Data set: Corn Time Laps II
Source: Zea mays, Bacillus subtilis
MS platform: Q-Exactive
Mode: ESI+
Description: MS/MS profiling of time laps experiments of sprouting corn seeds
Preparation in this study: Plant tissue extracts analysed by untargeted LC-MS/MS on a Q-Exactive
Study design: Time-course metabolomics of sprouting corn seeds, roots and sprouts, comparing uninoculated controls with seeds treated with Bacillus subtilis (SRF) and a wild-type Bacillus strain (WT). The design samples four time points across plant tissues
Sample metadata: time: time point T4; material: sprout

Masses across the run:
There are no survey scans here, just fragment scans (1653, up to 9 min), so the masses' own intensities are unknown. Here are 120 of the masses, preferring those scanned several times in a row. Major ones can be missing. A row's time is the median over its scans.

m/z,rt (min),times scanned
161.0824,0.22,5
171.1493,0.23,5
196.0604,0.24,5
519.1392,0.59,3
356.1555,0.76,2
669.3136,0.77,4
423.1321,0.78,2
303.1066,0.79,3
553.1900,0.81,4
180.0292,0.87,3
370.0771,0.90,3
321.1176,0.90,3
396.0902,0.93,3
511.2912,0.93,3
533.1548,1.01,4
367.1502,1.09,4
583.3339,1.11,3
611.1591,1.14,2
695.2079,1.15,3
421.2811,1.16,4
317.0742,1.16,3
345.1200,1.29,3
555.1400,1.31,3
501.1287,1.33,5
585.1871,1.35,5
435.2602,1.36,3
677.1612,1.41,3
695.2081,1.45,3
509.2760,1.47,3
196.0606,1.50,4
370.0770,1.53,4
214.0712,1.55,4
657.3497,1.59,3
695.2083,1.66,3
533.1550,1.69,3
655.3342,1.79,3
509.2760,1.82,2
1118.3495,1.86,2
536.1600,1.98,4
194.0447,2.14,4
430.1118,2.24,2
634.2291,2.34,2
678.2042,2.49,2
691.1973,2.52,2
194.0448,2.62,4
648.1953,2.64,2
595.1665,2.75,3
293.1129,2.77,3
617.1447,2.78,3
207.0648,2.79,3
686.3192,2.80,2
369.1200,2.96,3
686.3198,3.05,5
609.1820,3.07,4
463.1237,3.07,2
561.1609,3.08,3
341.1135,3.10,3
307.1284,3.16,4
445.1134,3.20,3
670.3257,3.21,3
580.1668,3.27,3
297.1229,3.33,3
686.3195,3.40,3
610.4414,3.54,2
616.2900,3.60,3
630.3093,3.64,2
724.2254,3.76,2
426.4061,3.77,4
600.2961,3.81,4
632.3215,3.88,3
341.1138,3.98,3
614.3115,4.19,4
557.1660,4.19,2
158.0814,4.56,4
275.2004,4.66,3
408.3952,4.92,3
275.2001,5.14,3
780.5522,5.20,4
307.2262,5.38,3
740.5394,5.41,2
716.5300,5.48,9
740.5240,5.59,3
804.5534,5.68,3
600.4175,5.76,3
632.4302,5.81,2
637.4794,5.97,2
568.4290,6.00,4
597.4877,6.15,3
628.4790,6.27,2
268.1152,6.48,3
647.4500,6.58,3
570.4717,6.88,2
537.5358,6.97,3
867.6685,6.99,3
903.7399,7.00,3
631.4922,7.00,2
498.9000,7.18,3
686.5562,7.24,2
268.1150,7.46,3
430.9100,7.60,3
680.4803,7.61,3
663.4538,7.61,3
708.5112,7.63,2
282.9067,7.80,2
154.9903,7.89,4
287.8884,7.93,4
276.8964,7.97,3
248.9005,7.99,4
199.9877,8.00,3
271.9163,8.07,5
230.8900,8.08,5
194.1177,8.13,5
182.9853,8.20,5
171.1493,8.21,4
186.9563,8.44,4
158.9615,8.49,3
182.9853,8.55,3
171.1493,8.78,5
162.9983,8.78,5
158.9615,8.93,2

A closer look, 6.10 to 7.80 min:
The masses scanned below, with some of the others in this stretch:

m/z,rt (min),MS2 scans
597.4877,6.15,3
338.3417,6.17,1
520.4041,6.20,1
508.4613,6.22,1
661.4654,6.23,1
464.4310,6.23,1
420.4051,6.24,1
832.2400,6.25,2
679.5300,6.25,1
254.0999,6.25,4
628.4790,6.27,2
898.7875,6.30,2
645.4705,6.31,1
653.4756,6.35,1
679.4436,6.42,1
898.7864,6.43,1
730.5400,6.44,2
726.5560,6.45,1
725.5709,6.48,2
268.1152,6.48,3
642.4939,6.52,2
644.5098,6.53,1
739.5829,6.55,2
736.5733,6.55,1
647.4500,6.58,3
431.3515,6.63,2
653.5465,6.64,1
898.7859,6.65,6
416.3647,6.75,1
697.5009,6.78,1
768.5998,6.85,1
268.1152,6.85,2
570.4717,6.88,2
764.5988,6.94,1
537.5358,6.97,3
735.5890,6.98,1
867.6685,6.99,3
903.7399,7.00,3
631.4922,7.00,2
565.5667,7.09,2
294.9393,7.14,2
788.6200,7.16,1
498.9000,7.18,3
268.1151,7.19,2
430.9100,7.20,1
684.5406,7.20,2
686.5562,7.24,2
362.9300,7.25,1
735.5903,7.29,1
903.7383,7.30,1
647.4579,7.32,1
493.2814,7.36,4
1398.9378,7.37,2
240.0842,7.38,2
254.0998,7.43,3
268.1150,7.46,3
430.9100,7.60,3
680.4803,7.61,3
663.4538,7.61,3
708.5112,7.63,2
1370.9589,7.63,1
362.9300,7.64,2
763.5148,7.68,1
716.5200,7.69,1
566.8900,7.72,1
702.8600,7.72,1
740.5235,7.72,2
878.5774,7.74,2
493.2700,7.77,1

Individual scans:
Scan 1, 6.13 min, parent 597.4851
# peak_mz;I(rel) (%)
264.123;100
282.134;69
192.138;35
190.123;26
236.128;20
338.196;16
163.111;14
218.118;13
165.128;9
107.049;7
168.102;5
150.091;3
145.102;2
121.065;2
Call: Ion formula probably C34H65N2O6+. This ion alone may not settle the call. (p = 0.52).
Peaks: 282.134 = C14H20NO5+; 264.123 = C14H18NO4+; 236.128 = C13H18NO3+; 218.118 = C13H16NO2+; 192.138 = C12H18NO+; 190.123 = C12H16NO+; 168.102 = C9H14NO2+; 165.128 = C11H17O+; 163.111 = C11H15O+; 107.049 = C7H7O+

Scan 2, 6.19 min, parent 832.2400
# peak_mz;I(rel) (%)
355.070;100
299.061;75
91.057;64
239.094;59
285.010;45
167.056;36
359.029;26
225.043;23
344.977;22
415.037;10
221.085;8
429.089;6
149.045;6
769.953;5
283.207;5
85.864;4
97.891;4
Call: Likely siloxane background ion. (p = 0.95)

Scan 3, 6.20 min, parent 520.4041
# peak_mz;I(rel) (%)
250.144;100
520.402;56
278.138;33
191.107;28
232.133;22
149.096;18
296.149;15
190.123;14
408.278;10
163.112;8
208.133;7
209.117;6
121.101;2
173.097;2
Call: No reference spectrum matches. Tentative formulas, best first: C28H58NO5S+ 0.20. By mass alone: 163.112 C11H15O+, 149.096 C10H13O+.

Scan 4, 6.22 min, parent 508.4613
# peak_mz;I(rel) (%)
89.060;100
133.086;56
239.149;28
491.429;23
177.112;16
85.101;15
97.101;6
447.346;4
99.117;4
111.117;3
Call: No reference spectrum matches. Formula: undetermined. By mass alone: 133.086 C6H13O3+, 97.101 C7H13+, 89.060 C4H9O2+, 85.101 C6H13+. Possible markers: 133.086 (polyethylene glycol unit), 89.060 (polyethylene glycol unit).

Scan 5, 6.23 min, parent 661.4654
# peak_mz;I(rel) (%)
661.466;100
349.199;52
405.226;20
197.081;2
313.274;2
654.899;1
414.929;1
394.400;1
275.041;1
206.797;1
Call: Ion C37H66NaO8+, likely [M+Na]+ of C37H66O8; structure open. (p = 0.95). Class: Fatty Acyls.
Possible structures for C37H66O8 [M+Na]+ (probability): CCCCCCCCCCCCCCCC(=O)OCC(O)COC(=O)CC=CCC1C(O)CC(O)C1C=CC(O)CCCCC, p=0.17; CCCCCC(O)C=CC1C(O)CC(O)C1CC=CCC(=O)OCC(O)COC(=O)CCCCCCCCCCCCC(C)C, p=0.15; something else, p=0.68
Peaks: 661.466 = C37H66NaO8+ (precursor); 405.226 = C21H34NaO6+; 349.199 = C18H30NaO5+

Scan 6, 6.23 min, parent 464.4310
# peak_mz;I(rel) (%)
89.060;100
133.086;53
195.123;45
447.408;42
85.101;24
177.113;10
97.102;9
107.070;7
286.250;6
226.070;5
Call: Tentatively 2-[2-[2-(2-octadecoxyethoxy)ethoxy]ethoxy]ethanol, CCCCCCCCCCCCCCCCCCOCCOCCOCCOCCO or a related isomer (C26H54O5, [M+NH4]+). (p = 0.69). Class: Organooxygen compounds.
Peaks: 195.123 = C8H19O5+; 107.070 = C4H11O3+; 97.102 = C7H13+; 85.101 = C6H13+

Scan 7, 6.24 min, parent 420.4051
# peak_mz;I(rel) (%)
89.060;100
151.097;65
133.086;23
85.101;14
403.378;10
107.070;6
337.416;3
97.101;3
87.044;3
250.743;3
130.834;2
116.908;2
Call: Tentatively 2-[2-(2-octadecoxyethoxy)ethoxy]ethanol, CCCCCCCCCCCCCCCCCCOCCOCCOCCO or a related isomer (C24H50O4, [M+NH4]+). (p = 0.66). Class: Organooxygen compounds.
Peaks: 403.378 = C24H51O4+; 151.097 = C6H15O4+; 107.070 = C4H11O3+; 85.101 = C6H13+

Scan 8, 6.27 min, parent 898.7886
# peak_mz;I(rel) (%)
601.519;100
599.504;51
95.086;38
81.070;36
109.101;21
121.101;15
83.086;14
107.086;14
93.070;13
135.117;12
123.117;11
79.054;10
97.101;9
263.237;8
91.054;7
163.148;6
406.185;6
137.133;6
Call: Level 3: TG 54:5 | C57H100O6 | [M+NH4]+. Only the total of carbons and double bonds is known.
Peaks: 601.519 = C39H69O4+; 599.504 = C39H67O4+; 263.237 = C18H31O+; 163.148 = C12H19+; 137.133 = C10H17+; 135.117 = C10H15+; 123.117 = C9H15+; 121.101 = C9H13+; 109.101 = C8H13+; 107.086 = C8H11+; 97.101 = C7H13+; 95.086 = C7H11+; 93.070 = C7H9+; 91.054 = C7H7+; 83.086 = C6H11+; 81.070 = C6H9+; 79.054 = C6H7+

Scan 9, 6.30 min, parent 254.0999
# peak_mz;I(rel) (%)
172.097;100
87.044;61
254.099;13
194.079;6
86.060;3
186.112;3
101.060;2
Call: Tentatively 2-[acetyl(2-acetyloxyethyl)amino]ethyl acetate, CC(=O)OCCN(CCOC(C)=O)C(C)=O (C10H17NO5, [M+Na]+). (p = 0.65). Class: Carboxylic acids and derivatives.
Possible structures for C10H17NO5 [M+Na]+ (probability): 2-[acetyl(2-acetyloxyethyl)amino]ethyl acetate, CC(=O)OCCN(CCOC(C)=O)C(C)=O, p=0.65; something else, p=0.35
Peaks: 254.099 = C10H17NNaO5+ (precursor); 194.079 = C8H13NNaO3+; 172.097 = C8H14NO3+; 87.044 = C4H7O2+

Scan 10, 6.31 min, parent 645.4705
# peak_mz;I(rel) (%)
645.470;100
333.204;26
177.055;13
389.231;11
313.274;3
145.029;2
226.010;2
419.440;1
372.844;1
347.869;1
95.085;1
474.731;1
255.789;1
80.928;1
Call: Ion formula probably C37H66NaO7+.
Peaks: 645.470 = C37H66NaO7+ (precursor); 389.231 = C21H34NaO5+; 333.204 = C18H30NaO4+; 313.274 = C19H37O3+; 177.055 = C10H9O3+; 145.029 = C9H5O2+; 95.085 = C7H11+

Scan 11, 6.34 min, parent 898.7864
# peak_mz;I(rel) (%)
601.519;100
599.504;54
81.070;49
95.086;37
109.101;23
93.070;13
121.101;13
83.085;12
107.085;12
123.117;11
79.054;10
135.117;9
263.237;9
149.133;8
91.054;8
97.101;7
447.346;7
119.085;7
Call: triacylglycerol; TG 54:5; C57H100O6; [M+NH4]+. Sum composition; the individual chains are not resolved.
Peaks: 601.519 = C39H69O4+; 599.504 = C39H67O4+; 447.346 = C28H47O4+; 263.237 = C18H31O+; 149.133 = C11H17+; 135.117 = C10H15+; 123.117 = C9H15+; 121.101 = C9H13+; 119.085 = C9H11+; 109.101 = C8H13+; 107.085 = C8H11+; 97.101 = C7H13+; 95.086 = C7H11+; 93.070 = C7H9+; 91.054 = C7H7+; 83.085 = C6H11+; 81.070 = C6H9+; 79.054 = C6H7+

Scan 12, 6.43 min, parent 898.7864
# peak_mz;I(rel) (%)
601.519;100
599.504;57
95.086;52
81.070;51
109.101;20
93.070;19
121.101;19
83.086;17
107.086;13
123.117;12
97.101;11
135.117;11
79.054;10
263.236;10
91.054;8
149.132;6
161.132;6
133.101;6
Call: Lipid: TG 54:5 (C57H100O6, [M+NH4]+).
Peaks: 601.519 = C39H69O4+; 599.504 = C39H67O4+; 263.236 = C18H31O+; 161.132 = C12H17+; 149.132 = C11H17+; 135.117 = C10H15+; 133.101 = C10H13+; 123.117 = C9H15+; 121.101 = C9H13+; 109.101 = C8H13+; 107.086 = C8H11+; 97.101 = C7H13+; 95.086 = C7H11+; 93.070 = C7H9+; 91.054 = C7H7+; 83.086 = C6H11+; 81.070 = C6H9+; 79.054 = C6H7+

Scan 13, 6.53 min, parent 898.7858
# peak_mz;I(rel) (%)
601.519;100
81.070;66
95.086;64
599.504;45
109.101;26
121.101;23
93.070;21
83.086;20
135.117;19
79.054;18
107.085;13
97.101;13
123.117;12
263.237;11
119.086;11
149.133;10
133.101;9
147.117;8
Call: Level 3: TG 54:5 | C57H100O6 | [M+NH4]+.
Peaks: 601.519 = C39H69O4+; 599.504 = C39H67O4+; 263.237 = C18H31O+; 149.133 = C11H17+; 147.117 = C11H15+; 135.117 = C10H15+; 133.101 = C10H13+; 123.117 = C9H15+; 121.101 = C9H13+; 119.086 = C9H11+; 109.101 = C8H13+; 107.085 = C8H11+; 97.101 = C7H13+; 95.086 = C7H11+; 93.070 = C7H9+; 83.086 = C6H11+; 81.070 = C6H9+; 79.054 = C6H7+

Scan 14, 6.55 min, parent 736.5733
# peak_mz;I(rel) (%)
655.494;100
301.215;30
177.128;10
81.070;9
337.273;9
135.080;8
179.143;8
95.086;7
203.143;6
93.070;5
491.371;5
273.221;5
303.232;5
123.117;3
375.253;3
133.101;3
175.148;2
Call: Ion C43H78NO8+, likely [M+NH4]+ of C43H74O8; structure open. (p = 0.75).
Peaks: 655.494 = C41H67O6+; 491.371 = C30H51O5+; 337.273 = C21H37O3+; 303.232 = C20H31O2+; 301.215 = C20H29O2+; 273.221 = C19H29O+; 203.143 = C14H19O+; 179.143 = C12H19O+; 177.128 = C12H17O+; 135.080 = C9H11O+; 95.086 = C7H11+; 93.070 = C7H9+; 81.070 = C6H9+

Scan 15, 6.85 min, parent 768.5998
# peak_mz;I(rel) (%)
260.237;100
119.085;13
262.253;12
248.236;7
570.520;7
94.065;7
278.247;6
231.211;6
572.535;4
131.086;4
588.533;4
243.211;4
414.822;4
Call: A weak lead: HexCer 38:3;O3, C44H81NO9, [M+H]+. (p = 0.79).
Peaks: 278.247 = C18H32NO+; 262.253 = C18H32N+; 260.237 = C18H30N+; 231.211 = C17H27+; 131.086 = C10H11+; 119.085 = C9H11+; 94.065 = C6H8N+

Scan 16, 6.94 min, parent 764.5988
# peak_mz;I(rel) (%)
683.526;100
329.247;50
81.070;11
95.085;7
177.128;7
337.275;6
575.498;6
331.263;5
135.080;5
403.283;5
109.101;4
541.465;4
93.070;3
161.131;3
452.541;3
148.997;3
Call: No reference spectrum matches. Formula: undetermined. By mass alone: 95.085 C7H11+, 81.070 C6H9+.

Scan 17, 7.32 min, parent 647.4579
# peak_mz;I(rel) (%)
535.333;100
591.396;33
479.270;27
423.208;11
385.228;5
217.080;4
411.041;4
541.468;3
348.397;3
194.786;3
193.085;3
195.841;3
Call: [M+H]+ of C42H63O3P, probably Irgafos 168, CC(C)(C)c1ccc(OP(Oc2ccc(C(C)(C)C)cc2C(C)(C)C)Oc2ccc(C(C)(C)C)cc2C(C)(C)C)c(C(C)(C)C)c1. (p = 0.81). Class: Benzene and substituted derivatives.
Possible structures for C42H63O3P [M+H]+ (probability): Irgafos 168, CC(C)(C)c1ccc(OP(Oc2ccc(C(C)(C)C)cc2C(C)(C)C)Oc2ccc(C(C)(C)C)cc2C(C)(C)C)c(C(C)(C)C)c1, p=0.81; something else, p=0.19
Peaks: 591.396 = C38H56O3P+; 535.333 = C34H48O3P+; 479.270 = C30H40O3P+; 423.208 = C26H32O3P+

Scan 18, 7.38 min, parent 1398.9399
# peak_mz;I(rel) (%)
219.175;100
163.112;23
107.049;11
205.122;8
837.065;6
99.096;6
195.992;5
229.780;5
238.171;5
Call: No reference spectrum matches. Formula: undetermined. By mass alone: 163.112 C11H15O+, 107.049 C7H7O+.

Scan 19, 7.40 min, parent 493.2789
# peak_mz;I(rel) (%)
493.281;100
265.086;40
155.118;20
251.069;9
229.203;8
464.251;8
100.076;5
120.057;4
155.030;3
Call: Tentatively O=C1C2c3cc(ccc3OC2c2ccc(O)cc2)C2CC(O)=NCCCN1CCCCNCCCN2 or a related isomer (C28H36N4O4, [M+H]+). (p = 0.51).
Possible structures for C28H36N4O4 [M+H]+ (probability): O=C1C2c3cc(ccc3OC2c2ccc(O)cc2)C2CC(O)=NCCCN1CCCCNCCCN2, p=0.35; O=C1CC2NCCCNCCCCN(CCCN1)C(=O)C=Cc1ccc(O)c(c1)Oc1ccc2cc1, p=0.12; O=C1CC2NCCCNCCCCN(CCCN1)C(=O)C1c3c(cccc32)OC1c1ccc(O)cc1, p=0.11; O=C1CC2NCCCCNCCCN(CCCN1)C(=O)C1c3cc2ccc3OC1c1ccc(O)cc1, p=0.06; something else, p=0.36
Peaks: 493.281 = C28H37N4O4+ (precursor); 265.086 = C17H13O3+; 229.203 = C11H25N4O+; 155.118 = C8H15N2O+; 120.057 = C8H8O+•; 100.076 = C5H10NO+

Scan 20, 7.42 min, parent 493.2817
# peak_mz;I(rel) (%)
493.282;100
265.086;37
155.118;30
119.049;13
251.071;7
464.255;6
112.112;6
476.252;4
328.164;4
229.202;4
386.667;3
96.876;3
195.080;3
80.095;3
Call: Tentatively O=C1C2c3cc(ccc3OC2c2ccc(O)cc2)C2CC(O)=NCCCN1CCCCNCCCN2 or a related isomer (C28H36N4O4, [M+H]+). (p = 0.51).
Possible structures for C28H36N4O4 [M+H]+ (probability): O=C1C2c3cc(ccc3OC2c2ccc(O)cc2)C2CC(O)=NCCCN1CCCCNCCCN2, p=0.35; O=C1CC2NCCCNCCCCN(CCCN1)C(=O)C=Cc1ccc(O)c(c1)Oc1ccc2cc1, p=0.12; O=C1CC2NCCCNCCCCN(CCCN1)C(=O)C1c3c(cccc32)OC1c1ccc(O)cc1, p=0.11; O=C1CC2NCCCCNCCCN(CCCN1)C(=O)C1c3cc2ccc3OC1c1ccc(O)cc1, p=0.06; something else, p=0.36
Peaks: 493.282 = C28H37N4O4+ (precursor); 464.255 = C27H34N3O4+; 265.086 = C17H13O3+; 251.071 = C16H11O3+; 229.202 = C11H25N4O+; 195.080 = C14H11O+; 155.118 = C8H15N2O+; 119.049 = C8H7O+; 112.112 = C7H14N+

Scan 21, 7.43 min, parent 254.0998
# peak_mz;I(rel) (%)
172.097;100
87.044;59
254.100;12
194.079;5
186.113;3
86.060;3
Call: Tentatively 2-[acetyl(2-acetyloxyethyl)amino]ethyl acetate, CC(=O)OCCN(CCOC(C)=O)C(C)=O (C10H17NO5, [M+Na]+). (p = 0.65). Class: Carboxylic acids and derivatives.
Possible structures for C10H17NO5 [M+Na]+ (probability): 2-[acetyl(2-acetyloxyethyl)amino]ethyl acetate, CC(=O)OCCN(CCOC(C)=O)C(C)=O, p=0.65; something else, p=0.35
Peaks: 254.100 = C10H17NNaO5+ (precursor); 194.079 = C8H13NNaO3+; 172.097 = C8H14NO3+; 87.044 = C4H7O2+

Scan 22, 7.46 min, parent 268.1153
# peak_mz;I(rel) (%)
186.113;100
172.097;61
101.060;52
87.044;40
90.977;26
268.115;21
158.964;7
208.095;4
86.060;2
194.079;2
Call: Ion C11H19NNaO5+, likely [M+Na]+ of C11H19NO5; structure open. (p = 0.80). Class: Carboxylic acids and derivatives. This ion alone may not settle the call.
Peaks: 268.115 = C11H19NNaO5+ (precursor); 208.095 = C9H15NNaO3+; 186.113 = C9H16NO3+; 172.097 = C8H14NO3+; 101.060 = C5H9O2+; 87.044 = C4H7O2+

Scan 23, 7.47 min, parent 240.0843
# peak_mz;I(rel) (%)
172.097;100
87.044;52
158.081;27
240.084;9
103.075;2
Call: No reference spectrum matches. Tentative formulas, best first: C9H15NNaO5+ 0.26. By mass alone: 172.097 C8H14NO3+, 158.081 C7H12NO3+, 87.044 C4H7O2+.

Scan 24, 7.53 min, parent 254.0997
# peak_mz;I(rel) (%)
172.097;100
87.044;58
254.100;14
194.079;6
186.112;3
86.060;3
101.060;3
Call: Tentatively 2-[acetyl(2-acetyloxyethyl)amino]ethyl acetate, CC(=O)OCCN(CCOC(C)=O)C(C)=O (C10H17NO5, [M+Na]+). (p = 0.65). Class: Carboxylic acids and derivatives.
Possible structures for C10H17NO5 [M+Na]+ (probability): 2-[acetyl(2-acetyloxyethyl)amino]ethyl acetate, CC(=O)OCCN(CCOC(C)=O)C(C)=O, p=0.65; something else, p=0.35
Peaks: 254.100 = C10H17NNaO5+ (precursor); 194.079 = C8H13NNaO3+; 172.097 = C8H14NO3+; 87.044 = C4H7O2+

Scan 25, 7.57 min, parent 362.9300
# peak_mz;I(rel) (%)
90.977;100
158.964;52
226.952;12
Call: Likely salt cluster ion. (p = 0.97)

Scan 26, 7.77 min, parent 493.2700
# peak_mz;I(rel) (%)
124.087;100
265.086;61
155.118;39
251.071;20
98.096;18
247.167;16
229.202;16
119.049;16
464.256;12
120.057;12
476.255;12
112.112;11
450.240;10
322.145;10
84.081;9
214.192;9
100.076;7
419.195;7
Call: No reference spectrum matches. Formula: undetermined. By mass alone: 155.118 C8H15N2O+, 124.087 C6H10N3+, 112.112 C7H14N+, 100.076 C5H10NO+, 98.096 C6H12N+, 84.081 C5H10N+.

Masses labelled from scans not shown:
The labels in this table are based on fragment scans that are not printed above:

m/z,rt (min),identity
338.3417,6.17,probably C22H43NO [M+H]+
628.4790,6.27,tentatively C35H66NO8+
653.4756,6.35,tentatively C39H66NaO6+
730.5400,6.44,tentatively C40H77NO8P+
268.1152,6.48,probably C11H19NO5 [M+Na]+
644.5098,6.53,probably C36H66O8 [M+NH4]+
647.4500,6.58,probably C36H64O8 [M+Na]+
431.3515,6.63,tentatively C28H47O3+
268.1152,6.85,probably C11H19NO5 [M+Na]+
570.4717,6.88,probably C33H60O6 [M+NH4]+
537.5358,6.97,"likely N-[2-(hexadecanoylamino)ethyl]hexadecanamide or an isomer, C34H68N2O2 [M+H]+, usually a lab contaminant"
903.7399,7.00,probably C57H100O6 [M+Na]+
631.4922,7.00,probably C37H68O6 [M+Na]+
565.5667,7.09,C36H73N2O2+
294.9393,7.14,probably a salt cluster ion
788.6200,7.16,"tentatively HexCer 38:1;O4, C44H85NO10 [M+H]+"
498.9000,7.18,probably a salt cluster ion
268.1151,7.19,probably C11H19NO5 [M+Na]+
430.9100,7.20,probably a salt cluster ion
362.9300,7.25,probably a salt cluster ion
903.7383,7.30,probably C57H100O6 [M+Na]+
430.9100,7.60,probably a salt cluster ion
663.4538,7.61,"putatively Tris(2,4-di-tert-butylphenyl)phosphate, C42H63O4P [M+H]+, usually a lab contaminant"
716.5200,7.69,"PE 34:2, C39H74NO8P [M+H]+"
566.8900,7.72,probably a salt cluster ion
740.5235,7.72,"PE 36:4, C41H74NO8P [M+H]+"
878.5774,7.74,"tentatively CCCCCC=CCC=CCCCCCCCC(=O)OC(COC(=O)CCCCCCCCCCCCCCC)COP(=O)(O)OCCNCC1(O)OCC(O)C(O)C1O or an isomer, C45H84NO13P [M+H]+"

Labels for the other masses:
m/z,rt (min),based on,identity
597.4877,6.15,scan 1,tentatively C34H65N2O6+
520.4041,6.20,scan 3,no label
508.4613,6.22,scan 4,no label
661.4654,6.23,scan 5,probably C37H66O8 [M+Na]+
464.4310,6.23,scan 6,"tentatively 2-[2-[2-(2-octadecoxyethoxy)ethoxy]ethoxy]ethanol or an isomer, C26H54O5 [M+NH4]+, usually a lab contaminant"
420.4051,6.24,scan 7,"tentatively 2-[2-(2-octadecoxyethoxy)ethoxy]ethanol or an isomer, C24H50O4 [M+NH4]+, usually a lab contaminant"
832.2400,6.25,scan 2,probably a siloxane background ion
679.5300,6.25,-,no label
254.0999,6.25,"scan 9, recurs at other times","tentatively 2-[acetyl(2-acetyloxyethyl)amino]ethyl acetate, C10H17NO5 [M+Na]+, usually a lab contaminant (perhaps background, or a peak's tail)"
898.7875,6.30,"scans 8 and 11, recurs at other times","TG 54:5, C57H100O6 [M+NH4]+ (perhaps background, or a peak's tail)"
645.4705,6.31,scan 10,tentatively C37H66NaO7+
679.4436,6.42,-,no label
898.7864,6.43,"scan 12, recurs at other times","TG 54:5, C57H100O6 [M+NH4]+ (perhaps background, or a peak's tail)"
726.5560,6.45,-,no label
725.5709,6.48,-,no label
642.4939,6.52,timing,probably [M+NH4]+ of the molecule that gives 647.4500 (C36H64O8)
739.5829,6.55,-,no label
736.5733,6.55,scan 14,probably C43H74O8 [M+NH4]+
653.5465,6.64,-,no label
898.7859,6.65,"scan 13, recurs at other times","TG 54:5, C57H100O6 [M+NH4]+ (perhaps background, or a peak's tail)"
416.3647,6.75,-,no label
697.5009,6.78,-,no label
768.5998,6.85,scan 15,"tentatively HexCer 38:3;O3, C44H81NO9 [M+H]+"
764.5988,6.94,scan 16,no label
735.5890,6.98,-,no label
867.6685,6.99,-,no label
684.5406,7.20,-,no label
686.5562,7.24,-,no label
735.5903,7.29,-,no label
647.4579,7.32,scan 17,"likely Irgafos 168, C42H63O3P [M+H]+, usually a lab contaminant"
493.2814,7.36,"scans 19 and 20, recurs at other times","tentatively O=C1C2c3cc(ccc3OC2c2ccc(O)cc2)C2CC(O)=NCCCN1CCCCNCCCN2 or an isomer, C28H36N4O4 [M+H]+ (perhaps background, or a peak's tail)"
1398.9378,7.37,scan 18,no label
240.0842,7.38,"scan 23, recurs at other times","no label (perhaps background, or a peak's tail)"
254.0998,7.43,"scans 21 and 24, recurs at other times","tentatively 2-[acetyl(2-acetyloxyethyl)amino]ethyl acetate, C10H17NO5 [M+Na]+, usually a lab contaminant (perhaps background, or a peak's tail)"
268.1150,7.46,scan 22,probably C11H19NO5 [M+Na]+
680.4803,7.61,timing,"probably [M+NH4]+ of the molecule that gives 663.4538 (putatively Tris(2,4-di-tert-butylphenyl)phosphate), usually a lab contaminant"
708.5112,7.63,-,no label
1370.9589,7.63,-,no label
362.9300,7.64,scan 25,probably a salt cluster ion
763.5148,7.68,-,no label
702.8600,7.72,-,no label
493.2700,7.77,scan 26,no label

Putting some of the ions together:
- At 6.58 min, 2 masses probably come from one molecule, C36H64O8: 647.4500 [M+Na]+ and 642.4939 [M+NH4]+.
- At 7.61 min, 2 masses probably come from one molecule, putatively Tris(2,4-di-tert-butylphenyl)phosphate (C42H63O4P), usually a lab contaminant: 663.4538 [M+H]+ and 680.4803 [M+NH4]+.